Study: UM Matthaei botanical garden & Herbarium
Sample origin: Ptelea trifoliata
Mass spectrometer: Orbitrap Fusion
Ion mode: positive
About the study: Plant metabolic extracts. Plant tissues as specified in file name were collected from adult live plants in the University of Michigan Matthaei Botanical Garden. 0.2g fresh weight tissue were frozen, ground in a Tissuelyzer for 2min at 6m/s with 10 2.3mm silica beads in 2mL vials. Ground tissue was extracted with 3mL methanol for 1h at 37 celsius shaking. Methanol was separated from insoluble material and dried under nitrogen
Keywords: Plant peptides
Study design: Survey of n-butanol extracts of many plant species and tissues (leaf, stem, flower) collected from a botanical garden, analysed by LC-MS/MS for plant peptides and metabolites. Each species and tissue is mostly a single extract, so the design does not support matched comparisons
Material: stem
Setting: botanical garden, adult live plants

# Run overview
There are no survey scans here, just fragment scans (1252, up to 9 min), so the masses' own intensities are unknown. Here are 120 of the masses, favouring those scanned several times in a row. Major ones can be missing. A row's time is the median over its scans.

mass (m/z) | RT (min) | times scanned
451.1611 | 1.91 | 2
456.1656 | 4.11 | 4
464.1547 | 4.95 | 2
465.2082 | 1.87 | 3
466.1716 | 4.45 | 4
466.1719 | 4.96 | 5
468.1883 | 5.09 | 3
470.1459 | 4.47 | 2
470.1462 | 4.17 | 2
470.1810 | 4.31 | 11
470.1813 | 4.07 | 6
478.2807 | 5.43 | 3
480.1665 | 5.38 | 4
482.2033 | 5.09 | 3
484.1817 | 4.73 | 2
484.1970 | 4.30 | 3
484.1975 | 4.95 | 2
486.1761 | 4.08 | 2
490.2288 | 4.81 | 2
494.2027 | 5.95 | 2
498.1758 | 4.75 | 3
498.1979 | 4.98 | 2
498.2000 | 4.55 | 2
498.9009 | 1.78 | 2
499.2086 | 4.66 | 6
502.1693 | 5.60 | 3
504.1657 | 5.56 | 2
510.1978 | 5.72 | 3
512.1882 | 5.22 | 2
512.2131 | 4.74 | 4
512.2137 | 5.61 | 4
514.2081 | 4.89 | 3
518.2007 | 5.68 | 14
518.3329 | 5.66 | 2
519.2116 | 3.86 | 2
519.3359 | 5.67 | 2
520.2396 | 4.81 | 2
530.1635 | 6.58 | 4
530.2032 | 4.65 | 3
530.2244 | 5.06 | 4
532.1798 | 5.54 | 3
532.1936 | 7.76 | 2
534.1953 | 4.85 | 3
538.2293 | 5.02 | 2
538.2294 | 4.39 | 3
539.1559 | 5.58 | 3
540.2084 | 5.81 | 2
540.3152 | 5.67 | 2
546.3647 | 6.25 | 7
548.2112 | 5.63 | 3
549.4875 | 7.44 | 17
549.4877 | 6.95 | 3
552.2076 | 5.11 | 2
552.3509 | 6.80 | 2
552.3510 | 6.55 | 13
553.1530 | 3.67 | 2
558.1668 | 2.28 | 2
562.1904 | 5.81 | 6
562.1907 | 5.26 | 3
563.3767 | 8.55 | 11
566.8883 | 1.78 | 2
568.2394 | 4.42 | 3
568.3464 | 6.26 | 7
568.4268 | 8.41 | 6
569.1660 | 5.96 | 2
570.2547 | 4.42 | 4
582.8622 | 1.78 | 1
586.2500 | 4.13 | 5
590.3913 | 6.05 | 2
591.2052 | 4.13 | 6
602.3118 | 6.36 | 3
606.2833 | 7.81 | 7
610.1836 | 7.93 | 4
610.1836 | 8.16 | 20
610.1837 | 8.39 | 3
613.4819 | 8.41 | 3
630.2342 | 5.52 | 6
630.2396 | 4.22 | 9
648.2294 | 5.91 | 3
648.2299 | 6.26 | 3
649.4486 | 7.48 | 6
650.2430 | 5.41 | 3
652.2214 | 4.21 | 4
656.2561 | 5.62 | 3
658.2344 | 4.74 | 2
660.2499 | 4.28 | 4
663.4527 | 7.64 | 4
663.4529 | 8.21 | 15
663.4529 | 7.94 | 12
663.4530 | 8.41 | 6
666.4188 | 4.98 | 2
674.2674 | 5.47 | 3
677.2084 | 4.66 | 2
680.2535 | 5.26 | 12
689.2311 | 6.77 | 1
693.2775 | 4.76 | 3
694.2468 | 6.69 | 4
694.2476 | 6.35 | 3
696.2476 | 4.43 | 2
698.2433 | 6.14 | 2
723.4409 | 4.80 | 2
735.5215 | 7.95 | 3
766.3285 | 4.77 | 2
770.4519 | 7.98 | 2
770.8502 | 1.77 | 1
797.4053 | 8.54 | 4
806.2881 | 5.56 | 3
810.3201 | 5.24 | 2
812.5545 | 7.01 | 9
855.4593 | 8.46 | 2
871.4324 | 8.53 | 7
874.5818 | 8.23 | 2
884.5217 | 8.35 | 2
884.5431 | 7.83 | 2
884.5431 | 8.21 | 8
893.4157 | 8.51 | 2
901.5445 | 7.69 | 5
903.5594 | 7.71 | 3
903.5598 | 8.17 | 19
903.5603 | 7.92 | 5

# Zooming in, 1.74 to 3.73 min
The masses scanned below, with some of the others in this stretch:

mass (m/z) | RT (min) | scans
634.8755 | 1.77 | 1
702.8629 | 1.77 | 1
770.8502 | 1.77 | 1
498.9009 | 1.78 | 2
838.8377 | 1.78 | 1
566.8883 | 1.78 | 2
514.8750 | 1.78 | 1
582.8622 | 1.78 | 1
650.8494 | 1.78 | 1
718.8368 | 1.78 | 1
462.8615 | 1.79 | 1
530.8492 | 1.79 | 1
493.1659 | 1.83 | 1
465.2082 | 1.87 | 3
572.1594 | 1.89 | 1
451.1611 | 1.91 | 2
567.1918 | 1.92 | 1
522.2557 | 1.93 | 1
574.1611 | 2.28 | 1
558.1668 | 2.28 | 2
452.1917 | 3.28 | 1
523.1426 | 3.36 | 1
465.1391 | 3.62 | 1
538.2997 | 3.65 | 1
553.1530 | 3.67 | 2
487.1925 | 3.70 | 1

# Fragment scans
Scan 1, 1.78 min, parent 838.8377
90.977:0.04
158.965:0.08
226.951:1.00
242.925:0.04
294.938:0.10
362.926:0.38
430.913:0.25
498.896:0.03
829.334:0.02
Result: Reads as salt cluster ion. Estimated probability 0.89.

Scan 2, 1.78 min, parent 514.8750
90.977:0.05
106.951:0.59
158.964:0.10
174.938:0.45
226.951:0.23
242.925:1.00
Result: Reads as inorganic or metal-containing ion. Estimated probability 0.80.

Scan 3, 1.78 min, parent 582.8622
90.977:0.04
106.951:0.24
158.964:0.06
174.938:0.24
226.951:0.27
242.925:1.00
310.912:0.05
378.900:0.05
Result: Reads as inorganic or metal-containing ion. Estimated probability 0.80.

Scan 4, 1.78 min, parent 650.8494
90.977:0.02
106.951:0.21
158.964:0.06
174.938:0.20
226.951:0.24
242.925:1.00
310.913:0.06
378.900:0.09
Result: Reads as inorganic or metal-containing ion. Estimated probability 0.80.

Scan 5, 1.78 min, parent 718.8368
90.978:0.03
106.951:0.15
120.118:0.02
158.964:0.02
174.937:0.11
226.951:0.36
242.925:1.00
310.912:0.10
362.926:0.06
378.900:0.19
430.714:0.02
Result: Probably not a sample metabolite as such: salt cluster ion, C10H10O20Na10K+. Estimated probability 0.83.

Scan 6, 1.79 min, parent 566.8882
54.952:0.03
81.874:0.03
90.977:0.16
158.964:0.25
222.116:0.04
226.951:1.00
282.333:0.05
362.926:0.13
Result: Reads as salt cluster ion. Estimated probability 0.80.

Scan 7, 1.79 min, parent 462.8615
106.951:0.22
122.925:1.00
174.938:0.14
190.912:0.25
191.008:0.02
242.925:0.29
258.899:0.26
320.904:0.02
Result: Reads as inorganic or metal-containing ion. Estimated probability 0.80.

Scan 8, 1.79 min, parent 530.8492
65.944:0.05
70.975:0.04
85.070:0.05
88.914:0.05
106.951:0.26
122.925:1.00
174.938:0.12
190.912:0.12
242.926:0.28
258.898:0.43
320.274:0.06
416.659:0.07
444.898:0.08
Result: Reads as inorganic or metal-containing ion. Estimated probability 0.80.

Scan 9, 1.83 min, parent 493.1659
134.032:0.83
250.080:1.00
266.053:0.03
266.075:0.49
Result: Formula candidates: C19H29N2O13+, score 0.35.

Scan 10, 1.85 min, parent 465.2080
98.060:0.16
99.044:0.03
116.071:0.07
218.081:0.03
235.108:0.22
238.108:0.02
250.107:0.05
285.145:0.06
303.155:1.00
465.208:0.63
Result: [M+H]+ of C19H32N2O11; a weak lead is COC1=C(NC(CCC(N)=O)COC2OC(CO)C(O)C(O)C2O)CC(O)(CO)CC1=O or something close to it. Estimated probability 0.51.
Candidates for C19H32N2O11 [M+H]+, with the chance of each:
COC1=C(NC(CCC(N)=O)COC2OC(CO)C(O)C(O)C2O)CC(O)(CO)CC1=O 0.38
COC1=C(NC(CCC(N)=O)COC2C(CO)OC(O)C(O)C2O)CC(O)(CO)CC1=O 0.18
COC1=C(NC(CO)CCC(N)=O)CC(CO)(OC2C(CO)OC(O)C(O)C2O)CC1=O 0.03
none of these 0.41
Fragment ions:
465.208 C19H33N2O11+ precursor
303.155 C13H23N2O6+
285.145 C13H21N2O5+
250.107 C13H16NO4+
235.108 C12H15N2O3+
116.071 C5H10NO2+
98.060 C5H8NO+

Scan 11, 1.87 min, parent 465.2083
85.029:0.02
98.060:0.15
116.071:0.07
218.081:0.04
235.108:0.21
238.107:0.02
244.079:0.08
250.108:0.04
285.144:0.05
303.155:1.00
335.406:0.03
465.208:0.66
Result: [M+H]+ of C19H32N2O11; a weak lead is COC1=C(NC(CCC(N)=O)COC2OC(CO)C(O)C(O)C2O)CC(O)(CO)CC1=O or something close to it. Estimated probability 0.51.
Candidates for C19H32N2O11 [M+H]+, with the chance of each:
COC1=C(NC(CCC(N)=O)COC2OC(CO)C(O)C(O)C2O)CC(O)(CO)CC1=O 0.26
COC1=C(NC(CCC(N)=O)COC2C(CO)OC(O)C(O)C2O)CC(O)(CO)CC1=O 0.13
none of these 0.61
Fragment ions:
465.208 C19H33N2O11+ precursor
303.155 C13H23N2O6+
285.144 C13H21N2O5+
250.108 C13H16NO4+
235.108 C12H15N2O3+
218.081 C12H12NO3+
116.071 C5H10NO2+
98.060 C5H8NO+

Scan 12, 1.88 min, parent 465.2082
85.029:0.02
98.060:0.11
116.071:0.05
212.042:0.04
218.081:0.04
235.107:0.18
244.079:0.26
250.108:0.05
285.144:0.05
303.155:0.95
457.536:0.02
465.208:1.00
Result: [M+H]+ of C19H32N2O11; a weak lead is COC1=C(NC(CCC(N)=O)COC2OC(CO)C(O)C(O)C2O)CC(O)(CO)CC1=O or something close to it. Estimated probability 0.51.
Candidates for C19H32N2O11 [M+H]+, with the chance of each:
COC1=C(NC(CCC(N)=O)COC2OC(CO)C(O)C(O)C2O)CC(O)(CO)CC1=O 0.38
COC1=C(NC(CCC(N)=O)COC2C(CO)OC(O)C(O)C2O)CC(O)(CO)CC1=O 0.18
COC1=C(NC(CO)CCC(N)=O)CC(CO)(OC2C(CO)OC(O)C(O)C2O)CC1=O 0.03
none of these 0.41
Fragment ions:
465.208 C19H33N2O11+ precursor
303.155 C13H23N2O6+
285.144 C13H21N2O5+
250.108 C13H16NO4+
235.107 C12H15N2O3+
218.081 C12H12NO3+
116.071 C5H10NO2+
98.060 C5H8NO+

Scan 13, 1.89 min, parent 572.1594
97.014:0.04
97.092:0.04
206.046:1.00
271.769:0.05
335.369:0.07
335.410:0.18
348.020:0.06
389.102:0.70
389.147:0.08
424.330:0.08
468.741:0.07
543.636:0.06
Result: The ion is C22H31NNaO15+. This ion alone may not settle the call. Estimated probability 0.91.
Fragment ions:
348.020 C11H10NO12+
206.046 C10H8NO4+

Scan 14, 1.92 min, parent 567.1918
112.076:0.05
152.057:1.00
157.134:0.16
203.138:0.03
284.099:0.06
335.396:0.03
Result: The ion is C20H27N10O10+. Estimated probability 0.94.
Candidates for C10H13N5O5 [2M+H]+, with the chance of each:
Guanosine, Nc1nc2c(ncn2C2OC(CO)C(O)C2O)c(=O)[nH]1 0.26
Crotonoside, Nc1nc(O)nc2c1ncn2C1OC(CO)C(O)C1O 0.05
9-pentofuranosyl-9H-purin-6-amine 1-oxide, N=c1c2ncn(C3OC(CO)C(O)C3O)c2ncn1O 0.04
none of these 0.65
Fragment ions:
157.134 C8H17N2O+
152.057 C5H6N5O+
112.076 C6H10NO+

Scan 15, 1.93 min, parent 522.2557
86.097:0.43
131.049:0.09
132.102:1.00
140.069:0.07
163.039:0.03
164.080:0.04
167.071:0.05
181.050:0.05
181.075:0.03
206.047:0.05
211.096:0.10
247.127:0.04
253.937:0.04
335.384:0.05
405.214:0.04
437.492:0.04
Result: Tentative composition C23H40NO12+. This scan alone may not settle the call. Estimated probability 0.77.
Fragment ions:
211.096 C11H15O4+
181.050 C9H9O4+
167.071 C9H11O3+
131.049 C9H7O+

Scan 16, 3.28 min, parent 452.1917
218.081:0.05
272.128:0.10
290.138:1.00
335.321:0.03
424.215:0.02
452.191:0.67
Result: Ion C22H30NO9+, likely [M+H]+ of C22H29NO9; structure open. Estimated probability 0.92.
Fragment ions:
452.191 C22H30NO9+ precursor
290.138 C16H20NO4+
272.128 C16H18NO3+
218.081 C12H12NO3+

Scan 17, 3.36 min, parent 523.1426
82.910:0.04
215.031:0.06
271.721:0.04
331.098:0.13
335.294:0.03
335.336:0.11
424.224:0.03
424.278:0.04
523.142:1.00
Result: [M+Na]+ of C22H28O13; a weak lead is COc1cc2ccc(=O)oc2cc1OC1OC(COC2OC(C)C(O)C(O)C2O)C(O)C(O)C1O or something close to it.

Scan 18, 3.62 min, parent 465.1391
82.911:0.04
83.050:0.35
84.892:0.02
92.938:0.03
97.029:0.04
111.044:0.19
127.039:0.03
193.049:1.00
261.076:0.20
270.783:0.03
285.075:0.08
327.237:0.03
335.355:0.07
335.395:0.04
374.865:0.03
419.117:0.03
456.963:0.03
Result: Tentative composition C22H25O11+. Estimated probability 0.78.
Fragment ions:
285.075 C16H13O5+
261.076 C14H13O5+
193.049 C10H9O4+
111.044 C6H7O2+
97.029 C5H5O2+
83.050 C5H7O+

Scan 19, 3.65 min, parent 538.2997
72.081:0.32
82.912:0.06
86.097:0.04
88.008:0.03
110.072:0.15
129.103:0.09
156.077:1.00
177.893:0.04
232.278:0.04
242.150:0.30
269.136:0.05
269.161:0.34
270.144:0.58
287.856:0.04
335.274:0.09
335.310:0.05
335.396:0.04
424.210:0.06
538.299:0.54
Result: Ion C24H40N7O7+, likely [M+H]+ of C24H39N7O7; structure open. Estimated probability 0.82. Likely class: Polypeptides.
Fragment ions:
538.299 C24H40N7O7+ precursor
270.144 C12H20N3O4+
242.150 C11H20N3O3+
156.077 C6H10N3O2+
129.103 C6H13N2O+
110.072 C5H8N3+
86.097 C5H12N+
72.081 C4H10N+

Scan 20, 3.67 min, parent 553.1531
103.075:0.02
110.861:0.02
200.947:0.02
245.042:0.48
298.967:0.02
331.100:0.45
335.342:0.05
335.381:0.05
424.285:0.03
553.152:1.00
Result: The ion is C23H30NaO14+. Estimated probability 0.98.
Candidates for C23H30O14 [M+Na]+, with the chance of each:
2-methylchromone glycoside 1, COc1c(OC2OC(COC3OC(C)C(O)C(O)C3O)C(O)C(O)C2O)cc2oc(C)cc(=O)c2c1O 0.08
COc1c(O)c(OC2OC(COC3OC(C)C(O)C(O)C3O)C(O)C(O)C2O)cc2oc(C)cc(=O)c12 0.07
COc1cc2ccc(=O)oc2c(OC2OC(COC3OC(C)C(O)C(O)C3O)C(O)C(O)C2O)c1OC 0.06
none of these 0.79
Fragment ions:
553.152 C23H30NaO14+ precursor
331.100 C12H20NaO9+
245.042 C11H10NaO5+
103.075 C5H11O2+

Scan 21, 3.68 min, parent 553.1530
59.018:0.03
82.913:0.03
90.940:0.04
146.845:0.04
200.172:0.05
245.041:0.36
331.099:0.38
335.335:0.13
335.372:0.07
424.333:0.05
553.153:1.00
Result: Ion C23H30NaO14+, likely [M+Na]+ of C23H30O14; structure open. This scan alone may not settle the call. Estimated probability 0.92.
Candidates for C23H30O14 [M+Na]+, with the chance of each:
COc1cc2ccc(=O)oc2c(OC2OC(COC3OC(C)C(O)C(O)C3O)C(O)C(O)C2O)c1OC 0.12
2-methylchromone glycoside 1, COc1c(OC2OC(COC3OC(C)C(O)C(O)C3O)C(O)C(O)C2O)cc2oc(C)cc(=O)c2c1O 0.04
COc1cc2ccc(=O)oc2c(OC)c1OC1OC(COC2OC(C)C(O)C(O)C2O)C(O)C(O)C1O (in silico) 0.03
none of these 0.81
Fragment ions:
553.153 C23H30NaO14+ precursor
331.099 C12H20NaO9+
245.041 C11H10NaO5+

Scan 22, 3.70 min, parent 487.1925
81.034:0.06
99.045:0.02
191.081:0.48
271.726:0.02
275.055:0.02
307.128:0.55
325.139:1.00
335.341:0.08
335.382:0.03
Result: Ion C21H31N2O11+, likely [M+H]+ of C21H30N2O11; structure open. Estimated probability 0.79.
Fragment ions:
325.139 C15H21N2O6+
307.128 C15H19N2O5+
191.081 C10H11N2O2+
81.034 C5H5O+

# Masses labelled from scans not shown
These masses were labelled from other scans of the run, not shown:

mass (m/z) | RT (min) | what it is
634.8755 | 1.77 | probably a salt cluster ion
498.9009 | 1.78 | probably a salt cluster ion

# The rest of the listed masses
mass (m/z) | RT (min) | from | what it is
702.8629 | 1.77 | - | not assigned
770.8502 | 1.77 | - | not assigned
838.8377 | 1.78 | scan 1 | probably a salt cluster ion
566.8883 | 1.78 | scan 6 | probably a salt cluster ion
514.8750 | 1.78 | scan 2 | probably an inorganic or metal-containing ion
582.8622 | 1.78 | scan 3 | probably an inorganic or metal-containing ion
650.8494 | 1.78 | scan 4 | probably an inorganic or metal-containing ion
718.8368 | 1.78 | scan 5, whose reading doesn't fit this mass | not assigned
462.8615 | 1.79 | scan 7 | probably an inorganic or metal-containing ion
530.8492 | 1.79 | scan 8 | probably an inorganic or metal-containing ion
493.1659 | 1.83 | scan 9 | not assigned
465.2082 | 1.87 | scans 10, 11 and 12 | tentatively COC1=C(NC(CCC(N)=O)COC2OC(CO)C(O)C(O)C2O)CC(O)(CO)CC1=O or an isomer, C19H32N2O11 [M+H]+
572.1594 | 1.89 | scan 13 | probably C22H31NNaO15+
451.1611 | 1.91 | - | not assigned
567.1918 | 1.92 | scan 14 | C20H27N10O10+
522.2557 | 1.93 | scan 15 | tentatively C23H40NO12+
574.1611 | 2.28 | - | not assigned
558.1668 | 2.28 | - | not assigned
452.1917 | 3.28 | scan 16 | probably C22H29NO9 [M+H]+
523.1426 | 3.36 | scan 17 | tentatively COc1cc2ccc(=O)oc2cc1OC1OC(COC2OC(C)C(O)C(O)C2O)C(O)C(O)C1O or an isomer, C22H28O13 [M+Na]+
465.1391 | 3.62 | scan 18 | tentatively C22H25O11+
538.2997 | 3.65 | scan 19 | probably C24H39N7O7 [M+H]+
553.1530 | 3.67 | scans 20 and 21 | probably C23H30O14 [M+Na]+
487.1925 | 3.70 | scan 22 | probably C21H30N2O11 [M+H]+